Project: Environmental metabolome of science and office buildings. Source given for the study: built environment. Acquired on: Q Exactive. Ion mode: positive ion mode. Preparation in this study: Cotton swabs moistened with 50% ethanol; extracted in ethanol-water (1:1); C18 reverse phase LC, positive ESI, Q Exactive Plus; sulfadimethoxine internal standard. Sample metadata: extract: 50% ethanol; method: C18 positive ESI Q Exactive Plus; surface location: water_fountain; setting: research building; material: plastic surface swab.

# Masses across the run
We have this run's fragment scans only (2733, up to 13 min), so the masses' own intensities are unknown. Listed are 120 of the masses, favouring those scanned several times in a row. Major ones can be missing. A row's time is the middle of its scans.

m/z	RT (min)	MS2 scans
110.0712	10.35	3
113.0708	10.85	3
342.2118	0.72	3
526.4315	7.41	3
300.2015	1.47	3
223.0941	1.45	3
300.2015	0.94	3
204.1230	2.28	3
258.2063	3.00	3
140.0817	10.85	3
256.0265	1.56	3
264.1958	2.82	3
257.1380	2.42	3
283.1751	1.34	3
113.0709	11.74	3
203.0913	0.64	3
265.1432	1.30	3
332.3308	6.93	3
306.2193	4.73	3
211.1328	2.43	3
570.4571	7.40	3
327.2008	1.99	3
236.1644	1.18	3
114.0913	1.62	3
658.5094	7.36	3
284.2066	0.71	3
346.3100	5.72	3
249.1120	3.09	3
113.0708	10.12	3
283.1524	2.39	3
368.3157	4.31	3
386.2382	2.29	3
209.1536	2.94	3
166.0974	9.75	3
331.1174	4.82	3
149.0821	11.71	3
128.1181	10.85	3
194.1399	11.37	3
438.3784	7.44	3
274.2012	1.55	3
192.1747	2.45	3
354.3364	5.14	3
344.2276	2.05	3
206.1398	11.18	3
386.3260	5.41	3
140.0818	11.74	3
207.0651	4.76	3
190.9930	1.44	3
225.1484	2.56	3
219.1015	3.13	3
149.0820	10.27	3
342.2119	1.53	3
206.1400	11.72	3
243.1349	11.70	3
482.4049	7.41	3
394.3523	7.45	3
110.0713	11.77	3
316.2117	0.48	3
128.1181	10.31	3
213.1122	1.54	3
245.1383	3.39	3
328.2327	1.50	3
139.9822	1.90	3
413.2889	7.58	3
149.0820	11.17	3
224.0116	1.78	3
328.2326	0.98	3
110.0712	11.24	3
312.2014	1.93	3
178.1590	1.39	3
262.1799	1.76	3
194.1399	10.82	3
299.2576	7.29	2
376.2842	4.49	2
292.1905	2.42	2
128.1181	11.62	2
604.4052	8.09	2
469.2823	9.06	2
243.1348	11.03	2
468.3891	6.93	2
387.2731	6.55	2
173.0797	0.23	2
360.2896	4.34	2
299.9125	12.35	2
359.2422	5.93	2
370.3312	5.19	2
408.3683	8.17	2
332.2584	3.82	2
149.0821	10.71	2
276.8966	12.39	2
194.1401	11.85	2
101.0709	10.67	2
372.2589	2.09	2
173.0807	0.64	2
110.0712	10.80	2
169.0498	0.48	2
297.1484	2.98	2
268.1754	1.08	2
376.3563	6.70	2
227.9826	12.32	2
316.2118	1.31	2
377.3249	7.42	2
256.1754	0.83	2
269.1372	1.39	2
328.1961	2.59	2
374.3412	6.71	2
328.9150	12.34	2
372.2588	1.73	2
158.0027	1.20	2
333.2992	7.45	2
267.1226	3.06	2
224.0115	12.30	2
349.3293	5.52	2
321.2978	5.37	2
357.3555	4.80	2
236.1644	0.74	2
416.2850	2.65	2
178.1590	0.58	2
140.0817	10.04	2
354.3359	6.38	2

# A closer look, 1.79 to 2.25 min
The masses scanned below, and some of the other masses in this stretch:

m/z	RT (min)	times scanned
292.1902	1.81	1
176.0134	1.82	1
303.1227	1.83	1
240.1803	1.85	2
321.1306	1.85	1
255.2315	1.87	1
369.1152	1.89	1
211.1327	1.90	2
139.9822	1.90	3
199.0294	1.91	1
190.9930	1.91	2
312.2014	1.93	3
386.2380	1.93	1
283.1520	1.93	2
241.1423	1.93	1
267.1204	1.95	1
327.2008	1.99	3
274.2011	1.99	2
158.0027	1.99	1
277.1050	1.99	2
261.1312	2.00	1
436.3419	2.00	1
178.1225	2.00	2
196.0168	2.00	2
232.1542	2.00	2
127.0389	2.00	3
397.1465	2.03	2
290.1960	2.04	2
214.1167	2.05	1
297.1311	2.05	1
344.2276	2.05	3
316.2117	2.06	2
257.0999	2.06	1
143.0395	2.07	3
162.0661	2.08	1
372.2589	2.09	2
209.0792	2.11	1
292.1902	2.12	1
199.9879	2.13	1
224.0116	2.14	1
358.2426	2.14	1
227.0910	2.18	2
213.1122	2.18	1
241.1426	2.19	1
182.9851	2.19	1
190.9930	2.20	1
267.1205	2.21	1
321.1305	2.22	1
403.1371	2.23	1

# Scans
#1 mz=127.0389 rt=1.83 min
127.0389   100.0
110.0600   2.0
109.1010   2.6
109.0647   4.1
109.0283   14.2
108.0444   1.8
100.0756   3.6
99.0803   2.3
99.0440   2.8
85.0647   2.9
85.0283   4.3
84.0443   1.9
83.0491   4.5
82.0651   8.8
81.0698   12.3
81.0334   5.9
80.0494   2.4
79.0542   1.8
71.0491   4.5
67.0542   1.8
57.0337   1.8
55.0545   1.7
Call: Ion formula C6H7O3+; adduct and structure open.

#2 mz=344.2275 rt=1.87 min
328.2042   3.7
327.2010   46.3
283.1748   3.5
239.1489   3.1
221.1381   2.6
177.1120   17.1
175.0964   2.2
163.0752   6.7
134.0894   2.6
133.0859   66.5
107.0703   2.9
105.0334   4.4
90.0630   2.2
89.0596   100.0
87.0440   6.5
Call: Best structure, with high confidence: heptaethylene glycol, OCCOCCOCCOCCOCCOCCOCCO (C14H30O8, [M+NH4]+). Confidence 0.96. Likely class: Organooxygen compounds.
Possible structures for C14H30O8 [M+NH4]+ (probability):
heptaethylene glycol, OCCOCCOCCOCCOCCOCCOCCO: 96%
something else: 4%
Annotated peaks:
87.0440 C4H7O2+
89.0596 C4H9O2+
105.0334 C7H5O+
133.0859 C6H13O3+
163.0752 C10H11O2+
177.1120 C8H17O4+
327.2010 C14H31O8+

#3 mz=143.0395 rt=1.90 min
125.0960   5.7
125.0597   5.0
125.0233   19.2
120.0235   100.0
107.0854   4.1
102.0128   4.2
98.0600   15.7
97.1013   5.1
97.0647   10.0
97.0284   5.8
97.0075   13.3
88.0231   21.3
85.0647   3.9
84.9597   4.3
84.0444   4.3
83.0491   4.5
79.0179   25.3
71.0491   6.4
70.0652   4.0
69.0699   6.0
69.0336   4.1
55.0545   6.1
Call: Fragments with one fitting formula: 98.0600 C5H8NO+, 97.0647 C6H9O+, 71.0491 C4H7O+, 69.0699 C5H9+. No formula scored well. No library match.

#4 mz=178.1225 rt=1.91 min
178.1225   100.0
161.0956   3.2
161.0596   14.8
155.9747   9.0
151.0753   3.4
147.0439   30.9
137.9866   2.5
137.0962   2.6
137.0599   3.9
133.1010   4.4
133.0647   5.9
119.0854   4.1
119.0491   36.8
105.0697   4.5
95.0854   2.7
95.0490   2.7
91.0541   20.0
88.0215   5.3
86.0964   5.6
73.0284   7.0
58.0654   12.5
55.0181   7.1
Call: Ion formula C11H16NO+; adduct and structure open. Confidence 0.94.
Annotated peaks:
55.0181 C3H3O+
58.0654 C3H8N+
86.0964 C5H12N+
91.0541 C7H7+
95.0490 C6H7O+
95.0854 C7H11+
105.0697 C8H9+
119.0491 C8H7O+
119.0854 C9H11+
133.0647 C9H9O+
133.1010 C10H13+
137.0962 C9H13O+
161.0956 C11H13O+
178.1225 C11H16NO+ (precursor)

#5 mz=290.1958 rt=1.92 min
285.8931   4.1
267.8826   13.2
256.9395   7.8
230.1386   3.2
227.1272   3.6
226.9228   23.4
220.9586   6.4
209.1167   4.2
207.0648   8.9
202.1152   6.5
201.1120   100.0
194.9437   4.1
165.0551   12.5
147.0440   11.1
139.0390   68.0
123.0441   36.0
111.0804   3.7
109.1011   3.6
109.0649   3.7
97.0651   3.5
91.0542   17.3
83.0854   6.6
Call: Best ion formula, uncertain: C14H28NO5+. This scan alone may not settle the call. Confidence 0.72.
Annotated peaks:
83.0854 C6H11+
91.0542 C7H7+
123.0441 C7H7O2+
139.0390 C7H7O3+
147.0440 C9H7O2+
201.1120 C10H17O4+
209.1167 C12H17O3+

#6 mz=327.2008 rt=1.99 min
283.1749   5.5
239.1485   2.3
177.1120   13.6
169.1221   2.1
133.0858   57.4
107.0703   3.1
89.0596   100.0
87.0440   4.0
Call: Comes out with scan 2, and the two masses fit one molecule, C14H30O8, as [M+NH4]+ there and [M+H]+ here. The ion is then C14H31O8+.
Annotated peaks:
87.0440 C4H7O2+
89.0596 C4H9O2+
133.0858 C6H13O3+
177.1120 C8H17O4+
283.1749 C12H27O7+

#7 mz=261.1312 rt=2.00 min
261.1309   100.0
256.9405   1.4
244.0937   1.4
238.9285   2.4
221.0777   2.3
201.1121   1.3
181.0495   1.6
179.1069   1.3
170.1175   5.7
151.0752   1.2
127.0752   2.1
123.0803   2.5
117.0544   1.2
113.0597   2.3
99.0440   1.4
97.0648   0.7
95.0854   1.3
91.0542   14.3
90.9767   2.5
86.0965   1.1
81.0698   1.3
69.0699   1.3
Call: Tentatively pentaethylene glycol, OCCOCCOCCOCCOCCO (C10H22O6, [M+Na]+). This ion alone may not settle the call. Confidence 0.68.
Annotated peaks:
69.0699 C5H9+
81.0698 C6H9+
91.0542 C7H7+
95.0854 C7H11+
97.0648 C6H9O+
99.0440 C5H7O2+
113.0597 C6H9O2+
117.0544 C5H9O3+
123.0803 C8H11O+
127.0752 C7H11O2+
151.0752 C9H11O2+
201.1121 C10H17O4+
261.1309 C10H22NaO6+ (precursor)

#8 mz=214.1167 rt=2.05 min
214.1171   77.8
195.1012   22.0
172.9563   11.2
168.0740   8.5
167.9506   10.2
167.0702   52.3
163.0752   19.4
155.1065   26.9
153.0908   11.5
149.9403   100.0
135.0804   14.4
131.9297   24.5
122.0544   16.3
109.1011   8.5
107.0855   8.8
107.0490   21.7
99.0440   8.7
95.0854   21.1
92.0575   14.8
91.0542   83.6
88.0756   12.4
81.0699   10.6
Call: Fragments with one fitting formula: 107.0490 C7H7O+, 99.0440 C5H7O2+, 88.0756 C4H10NO+, 81.0699 C6H9+. No formula scored well. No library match.

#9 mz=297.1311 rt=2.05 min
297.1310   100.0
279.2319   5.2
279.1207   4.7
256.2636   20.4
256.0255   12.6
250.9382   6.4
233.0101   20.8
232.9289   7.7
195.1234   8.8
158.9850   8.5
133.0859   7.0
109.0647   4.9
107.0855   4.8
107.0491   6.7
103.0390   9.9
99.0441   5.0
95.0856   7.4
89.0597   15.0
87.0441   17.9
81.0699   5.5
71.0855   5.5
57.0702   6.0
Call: Best ion formula, uncertain: C13H22NaO6+. This scan alone may not settle the call. Confidence 0.88.
Annotated peaks:
57.0702 C4H9+
71.0855 C5H11+
81.0699 C6H9+
87.0441 C4H7O2+
89.0597 C4H9O2+
95.0856 C7H11+
99.0441 C5H7O2+
103.0390 C4H7O3+
107.0491 C7H7O+
107.0855 C8H11+
109.0647 C7H9O+
133.0859 C6H13O3+
195.1234 C8H19O5+
279.1207 C13H20NaO5+
297.1310 C13H22NaO6+ (precursor)

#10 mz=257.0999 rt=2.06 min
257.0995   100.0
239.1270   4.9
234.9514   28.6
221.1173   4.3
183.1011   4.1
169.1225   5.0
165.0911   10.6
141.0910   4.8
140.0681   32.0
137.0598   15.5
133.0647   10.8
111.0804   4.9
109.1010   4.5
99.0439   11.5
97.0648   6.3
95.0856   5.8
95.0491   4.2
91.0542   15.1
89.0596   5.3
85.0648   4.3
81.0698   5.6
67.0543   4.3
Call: C10H18NaO6+; most likely C10H18O6 as [M+Na]+. No structure assigned. This ion alone may not settle the call. Confidence 0.82.
Annotated peaks:
67.0543 C5H7+
81.0698 C6H9+
85.0648 C5H9O+
89.0596 C4H9O2+
91.0542 C7H7+
95.0491 C6H7O+
95.0856 C7H11+
97.0648 C6H9O+
99.0439 C5H7O2+
109.1010 C8H13+
111.0804 C7H11O+
133.0647 C9H9O+
137.0598 C8H9O2+
141.0910 C8H13O2+
165.0911 C10H13O2+
183.1011 C10H15O3+
257.0995 C10H18NaO6+ (precursor)

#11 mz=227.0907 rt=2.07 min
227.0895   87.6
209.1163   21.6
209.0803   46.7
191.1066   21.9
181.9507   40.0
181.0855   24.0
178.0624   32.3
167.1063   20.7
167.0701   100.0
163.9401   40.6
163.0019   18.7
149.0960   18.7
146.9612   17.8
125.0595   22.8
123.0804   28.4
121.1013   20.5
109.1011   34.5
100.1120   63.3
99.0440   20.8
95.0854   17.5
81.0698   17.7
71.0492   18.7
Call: Losses from the precursor: H2O to 209.0803, CH2O2 to 181.0855, C2H4O2 to 167.0701. Fragments with one fitting formula: 149.0960 C10H13O+, 125.0595 C7H9O2+, 123.0804 C8H11O+, 121.1013 C9H13+, 109.1011 C8H13+, 99.0440 C5H7O2+, 95.0854 C7H11+, 81.0698 C6H9+, 71.0492 C4H7O+. No formula scored well. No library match.

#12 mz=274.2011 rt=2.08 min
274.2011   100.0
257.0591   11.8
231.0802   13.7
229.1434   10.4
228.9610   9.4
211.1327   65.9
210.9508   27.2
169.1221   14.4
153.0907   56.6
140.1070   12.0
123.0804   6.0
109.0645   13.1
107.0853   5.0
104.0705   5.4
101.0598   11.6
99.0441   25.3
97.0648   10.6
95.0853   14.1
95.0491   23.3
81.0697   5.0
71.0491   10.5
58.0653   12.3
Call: C14H28NO4+; most likely C14H24O4 as [M+NH4]+. No structure assigned. Confidence 0.72.
Annotated peaks:
71.0491 C4H7O+
81.0697 C6H9+
95.0491 C6H7O+
95.0853 C7H11+
97.0648 C6H9O+
99.0441 C5H7O2+
101.0598 C5H9O2+
107.0853 C8H11+
109.0645 C7H9O+
123.0804 C8H11O+
169.1221 C10H17O2+
211.1327 C12H19O3+
229.1434 C12H21O4+
274.2011 C14H28NO4+ (precursor)

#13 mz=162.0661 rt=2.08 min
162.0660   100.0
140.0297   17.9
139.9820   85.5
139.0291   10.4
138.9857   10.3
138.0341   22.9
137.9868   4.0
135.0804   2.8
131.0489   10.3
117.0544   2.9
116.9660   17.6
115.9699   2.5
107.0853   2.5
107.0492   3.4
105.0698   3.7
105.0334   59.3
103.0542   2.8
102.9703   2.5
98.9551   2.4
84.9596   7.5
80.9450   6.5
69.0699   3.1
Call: Best ion formula, uncertain: C8H8N3O+. The call may need more than this one scan.

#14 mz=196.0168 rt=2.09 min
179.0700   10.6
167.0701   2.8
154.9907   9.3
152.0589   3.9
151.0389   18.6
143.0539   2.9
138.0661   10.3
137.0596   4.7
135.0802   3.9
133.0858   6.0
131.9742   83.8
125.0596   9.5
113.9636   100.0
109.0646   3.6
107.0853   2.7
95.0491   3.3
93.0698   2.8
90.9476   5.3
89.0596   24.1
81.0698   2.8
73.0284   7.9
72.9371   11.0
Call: Reads as iron adduct ion (FeC6H10N3O+). Confidence 0.52.

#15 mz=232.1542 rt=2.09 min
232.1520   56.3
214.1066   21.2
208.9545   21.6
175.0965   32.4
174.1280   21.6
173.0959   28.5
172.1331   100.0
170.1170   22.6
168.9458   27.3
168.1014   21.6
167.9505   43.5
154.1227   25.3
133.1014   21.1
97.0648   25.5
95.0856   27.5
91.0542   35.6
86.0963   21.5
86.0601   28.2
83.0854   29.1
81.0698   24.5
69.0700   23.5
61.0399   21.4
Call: Losses from the precursor: C2H4O2 to 172.1331, C6H10O4 to 86.0963. Fragments with one fitting formula: 172.1331 C9H18NO2+, 154.1227 C9H16NO+, 97.0648 C6H9O+, 95.0856 C7H11+, 86.0963 C5H12N+, 86.0601 C4H8NO+, 83.0854 C6H11+, 81.0698 C6H9+, 69.0700 C5H9+. Often a marker: 86.0963 (leucine or isoleucine immonium); isomers are possible. No formula scored well. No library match.

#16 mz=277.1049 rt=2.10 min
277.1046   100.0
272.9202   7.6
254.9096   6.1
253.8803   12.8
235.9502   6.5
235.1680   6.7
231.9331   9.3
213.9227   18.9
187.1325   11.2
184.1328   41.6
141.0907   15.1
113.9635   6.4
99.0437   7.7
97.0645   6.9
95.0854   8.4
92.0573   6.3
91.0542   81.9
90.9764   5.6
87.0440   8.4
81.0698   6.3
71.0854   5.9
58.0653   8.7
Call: Appears at about the same time as scan 7, and together they fit one molecule, C10H22O6, as [M+Na]+ there and [M+K]+ here. From this scan alone: Best ion formula, uncertain: C13H18NaO5+. This scan alone may not settle the call. Confidence 0.72.
Annotated peaks:
71.0854 C5H11+
81.0698 C6H9+
87.0440 C4H7O2+
91.0542 C7H7+
95.0854 C7H11+
97.0645 C6H9O+
99.0437 C5H7O2+
141.0907 C8H13O2+
277.1046 C13H18NaO5+ (precursor)

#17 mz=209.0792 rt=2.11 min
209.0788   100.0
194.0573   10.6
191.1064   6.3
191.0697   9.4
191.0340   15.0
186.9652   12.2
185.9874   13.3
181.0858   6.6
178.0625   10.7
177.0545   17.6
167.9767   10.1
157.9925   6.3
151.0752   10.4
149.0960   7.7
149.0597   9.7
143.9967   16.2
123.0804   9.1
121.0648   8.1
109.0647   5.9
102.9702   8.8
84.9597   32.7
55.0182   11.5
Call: Losses from the precursor: H2O to 191.0697. Fragments with one fitting formula: 149.0960 C10H13O+, 123.0804 C8H11O+, 121.0648 C8H9O+, 109.0647 C7H9O+, 55.0182 C3H3O+. No formula scored well. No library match.

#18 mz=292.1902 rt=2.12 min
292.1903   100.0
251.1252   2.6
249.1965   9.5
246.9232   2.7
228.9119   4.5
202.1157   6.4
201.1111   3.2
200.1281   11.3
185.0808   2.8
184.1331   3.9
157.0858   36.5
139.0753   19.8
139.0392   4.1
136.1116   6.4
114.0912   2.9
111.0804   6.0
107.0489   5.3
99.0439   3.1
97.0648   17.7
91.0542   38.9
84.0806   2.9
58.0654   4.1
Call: Best ion formula, uncertain: C17H26NO3+. Confidence 0.88.
Annotated peaks:
58.0654 C3H8N+
84.0806 C5H10N+
91.0542 C7H7+
97.0648 C6H9O+
99.0439 C5H7O2+
107.0489 C7H7O+
111.0804 C7H11O+
114.0912 C6H12NO+
136.1116 C9H14N+
139.0392 C7H7O3+
139.0753 C8H11O2+
157.0858 C8H13O3+
184.1331 C10H18NO2+
200.1281 C10H18NO3+
292.1903 C17H26NO3+ (precursor)

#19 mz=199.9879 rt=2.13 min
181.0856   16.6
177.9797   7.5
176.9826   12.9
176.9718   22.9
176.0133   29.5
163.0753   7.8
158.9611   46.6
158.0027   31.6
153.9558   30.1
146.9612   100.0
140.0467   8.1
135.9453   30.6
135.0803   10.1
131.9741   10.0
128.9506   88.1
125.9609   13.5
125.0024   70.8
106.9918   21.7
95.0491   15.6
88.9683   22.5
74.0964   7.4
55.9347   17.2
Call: Reads as iron adduct ion (FeC5H8N2O3+). Confidence 0.95.

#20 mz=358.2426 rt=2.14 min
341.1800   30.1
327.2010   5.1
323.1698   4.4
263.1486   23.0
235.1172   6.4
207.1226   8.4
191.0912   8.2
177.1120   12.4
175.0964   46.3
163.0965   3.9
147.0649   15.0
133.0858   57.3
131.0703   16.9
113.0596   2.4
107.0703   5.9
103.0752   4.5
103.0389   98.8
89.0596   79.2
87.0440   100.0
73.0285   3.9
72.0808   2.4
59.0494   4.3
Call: Best ion formula, uncertain: C15H36NO8+. Confidence 0.61.
Annotated peaks:
59.0494 C3H7O+
87.0440 C4H7O2+
89.0596 C4H9O2+
103.0389 C4H7O3+
103.0752 C5H11O2+
107.0703 C4H11O3+
131.0703 C6H11O3+
133.0858 C6H13O3+
147.0649 C6H11O4+
175.0964 C8H15O4+
177.1120 C8H17O4+
191.0912 C8H15O5+
263.1486 C12H23O6+
327.2010 C14H31O8+

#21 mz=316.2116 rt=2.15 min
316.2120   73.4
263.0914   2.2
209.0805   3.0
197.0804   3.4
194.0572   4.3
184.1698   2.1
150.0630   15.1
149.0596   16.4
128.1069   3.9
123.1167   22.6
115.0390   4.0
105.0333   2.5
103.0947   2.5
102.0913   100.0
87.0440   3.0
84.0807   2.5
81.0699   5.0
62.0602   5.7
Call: C16H30NO5+; most likely C16H29NO5 as [M+H]+. No structure assigned. Confidence 0.88. Likely class: Fatty Acyls.
Possible structures for C16H29NO5 [M+H]+ (probability):
COC(=O)CCC(=O)OCCN1C(C)(C)CC(O)CC1(C)C: 19%
COC(=O)CCC(=O)OC1CC(C)(C)N(CCO)C(C)(C)C1 (in silico): 6%
something else: 75%
Annotated peaks:
62.0602 C2H8NO+
81.0699 C6H9+
102.0913 C5H12NO+
123.1167 C9H15+
149.0596 C9H9O2+
316.2120 C16H30NO5+ (precursor)

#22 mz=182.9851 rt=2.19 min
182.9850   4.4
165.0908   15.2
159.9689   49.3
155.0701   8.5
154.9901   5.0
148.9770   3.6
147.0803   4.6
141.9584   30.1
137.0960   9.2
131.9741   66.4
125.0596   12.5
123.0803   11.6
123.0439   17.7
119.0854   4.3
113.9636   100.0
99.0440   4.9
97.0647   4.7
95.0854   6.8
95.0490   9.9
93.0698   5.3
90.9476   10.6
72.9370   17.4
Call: Reads as iron adduct ion (FeC5H7N2O2+). This scan alone may not settle the call. Confidence 0.86.

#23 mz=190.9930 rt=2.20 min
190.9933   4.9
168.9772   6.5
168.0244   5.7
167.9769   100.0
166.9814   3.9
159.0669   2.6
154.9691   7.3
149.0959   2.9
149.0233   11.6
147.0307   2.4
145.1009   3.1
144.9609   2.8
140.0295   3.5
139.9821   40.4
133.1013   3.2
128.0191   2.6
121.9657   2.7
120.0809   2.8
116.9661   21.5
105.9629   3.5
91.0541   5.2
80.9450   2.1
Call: Reads as inorganic or metal-containing ion. Confidence 0.80.

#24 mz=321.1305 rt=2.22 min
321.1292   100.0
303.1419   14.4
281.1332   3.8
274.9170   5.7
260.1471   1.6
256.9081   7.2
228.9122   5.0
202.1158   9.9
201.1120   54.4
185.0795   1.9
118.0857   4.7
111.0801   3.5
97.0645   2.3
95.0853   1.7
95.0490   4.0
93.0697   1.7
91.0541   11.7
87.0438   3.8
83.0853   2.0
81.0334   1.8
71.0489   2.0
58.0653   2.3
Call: Tentatively Hexaethylene glycol, OCCOCCOCCOCCOCCOCCO or a related isomer (C12H26O7, [M+K]+). This ion alone may not settle the call. Confidence 0.50.
Annotated peaks:
87.0438 C4H7O2+
91.0541 C7H7+
95.0490 C6H7O+
97.0645 C6H9O+
111.0801 C7H11O+
201.1120 C10H17O4+
321.1292 C12H26KO7+ (precursor)

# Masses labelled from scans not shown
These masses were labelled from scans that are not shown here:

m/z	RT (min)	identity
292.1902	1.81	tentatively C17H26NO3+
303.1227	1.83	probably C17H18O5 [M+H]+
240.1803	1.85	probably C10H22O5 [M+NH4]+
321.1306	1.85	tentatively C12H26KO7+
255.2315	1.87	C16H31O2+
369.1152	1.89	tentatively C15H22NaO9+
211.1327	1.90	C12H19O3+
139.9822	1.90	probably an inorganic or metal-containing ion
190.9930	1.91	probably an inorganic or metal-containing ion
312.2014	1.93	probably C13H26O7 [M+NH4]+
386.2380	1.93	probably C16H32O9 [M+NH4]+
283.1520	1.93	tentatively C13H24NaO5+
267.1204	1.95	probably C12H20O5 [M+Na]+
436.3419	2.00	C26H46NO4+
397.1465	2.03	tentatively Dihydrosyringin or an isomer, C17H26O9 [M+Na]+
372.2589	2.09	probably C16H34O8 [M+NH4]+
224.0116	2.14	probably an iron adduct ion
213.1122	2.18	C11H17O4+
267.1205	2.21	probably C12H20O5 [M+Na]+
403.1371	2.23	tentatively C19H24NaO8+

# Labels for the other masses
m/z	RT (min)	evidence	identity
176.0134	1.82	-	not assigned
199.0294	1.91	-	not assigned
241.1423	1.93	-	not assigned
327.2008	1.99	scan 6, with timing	probably [M+H]+ of the molecule that gives 344.2276 (heptaethylene glycol), usually a lab contaminant
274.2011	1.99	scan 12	probably C14H24O4 [M+NH4]+
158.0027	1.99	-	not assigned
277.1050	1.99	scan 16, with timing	tentatively C13H18NaO5+, though it may just be [M+K]+ of the molecule that gives 261.1312 (tentatively pentaethylene glycol), usually a lab contaminant
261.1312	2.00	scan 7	tentatively pentaethylene glycol, C10H22O6 [M+Na]+, usually a lab contaminant
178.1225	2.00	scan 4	C11H16NO+
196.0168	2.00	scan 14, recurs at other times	probably an iron adduct ion (perhaps background, or a peak's tail)
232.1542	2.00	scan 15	not assigned
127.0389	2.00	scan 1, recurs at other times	probably C6H7O3+ (perhaps background, or a peak's tail)
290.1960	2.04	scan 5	tentatively C14H28NO5+
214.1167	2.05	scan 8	not assigned
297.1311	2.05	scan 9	tentatively C13H22NaO6+
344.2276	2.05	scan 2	heptaethylene glycol, C14H30O8 [M+NH4]+, usually a lab contaminant
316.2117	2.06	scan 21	probably C16H29NO5 [M+H]+
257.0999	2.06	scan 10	probably C10H18O6 [M+Na]+
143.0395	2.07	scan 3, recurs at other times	not assigned (perhaps background, or a peak's tail)
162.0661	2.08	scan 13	tentatively C8H8N3O+
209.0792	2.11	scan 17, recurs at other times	not assigned (perhaps background, or a peak's tail)
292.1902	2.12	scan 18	tentatively C17H26NO3+
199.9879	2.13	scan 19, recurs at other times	probably an iron adduct ion (perhaps background, or a peak's tail)
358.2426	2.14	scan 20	tentatively C15H36NO8+
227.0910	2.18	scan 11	not assigned
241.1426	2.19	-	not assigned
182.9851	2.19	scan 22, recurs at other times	probably an iron adduct ion (perhaps background, or a peak's tail)
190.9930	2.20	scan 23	probably an inorganic or metal-containing ion
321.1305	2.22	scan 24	tentatively Hexaethylene glycol or an isomer, C12H26O7 [M+K]+, usually a lab contaminant

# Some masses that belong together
- At 2.05 min, 2 masses probably come from one molecule, heptaethylene glycol (C14H30O8), usually a lab contaminant: 344.2276 [M+NH4]+ and 327.2008 [M+H]+.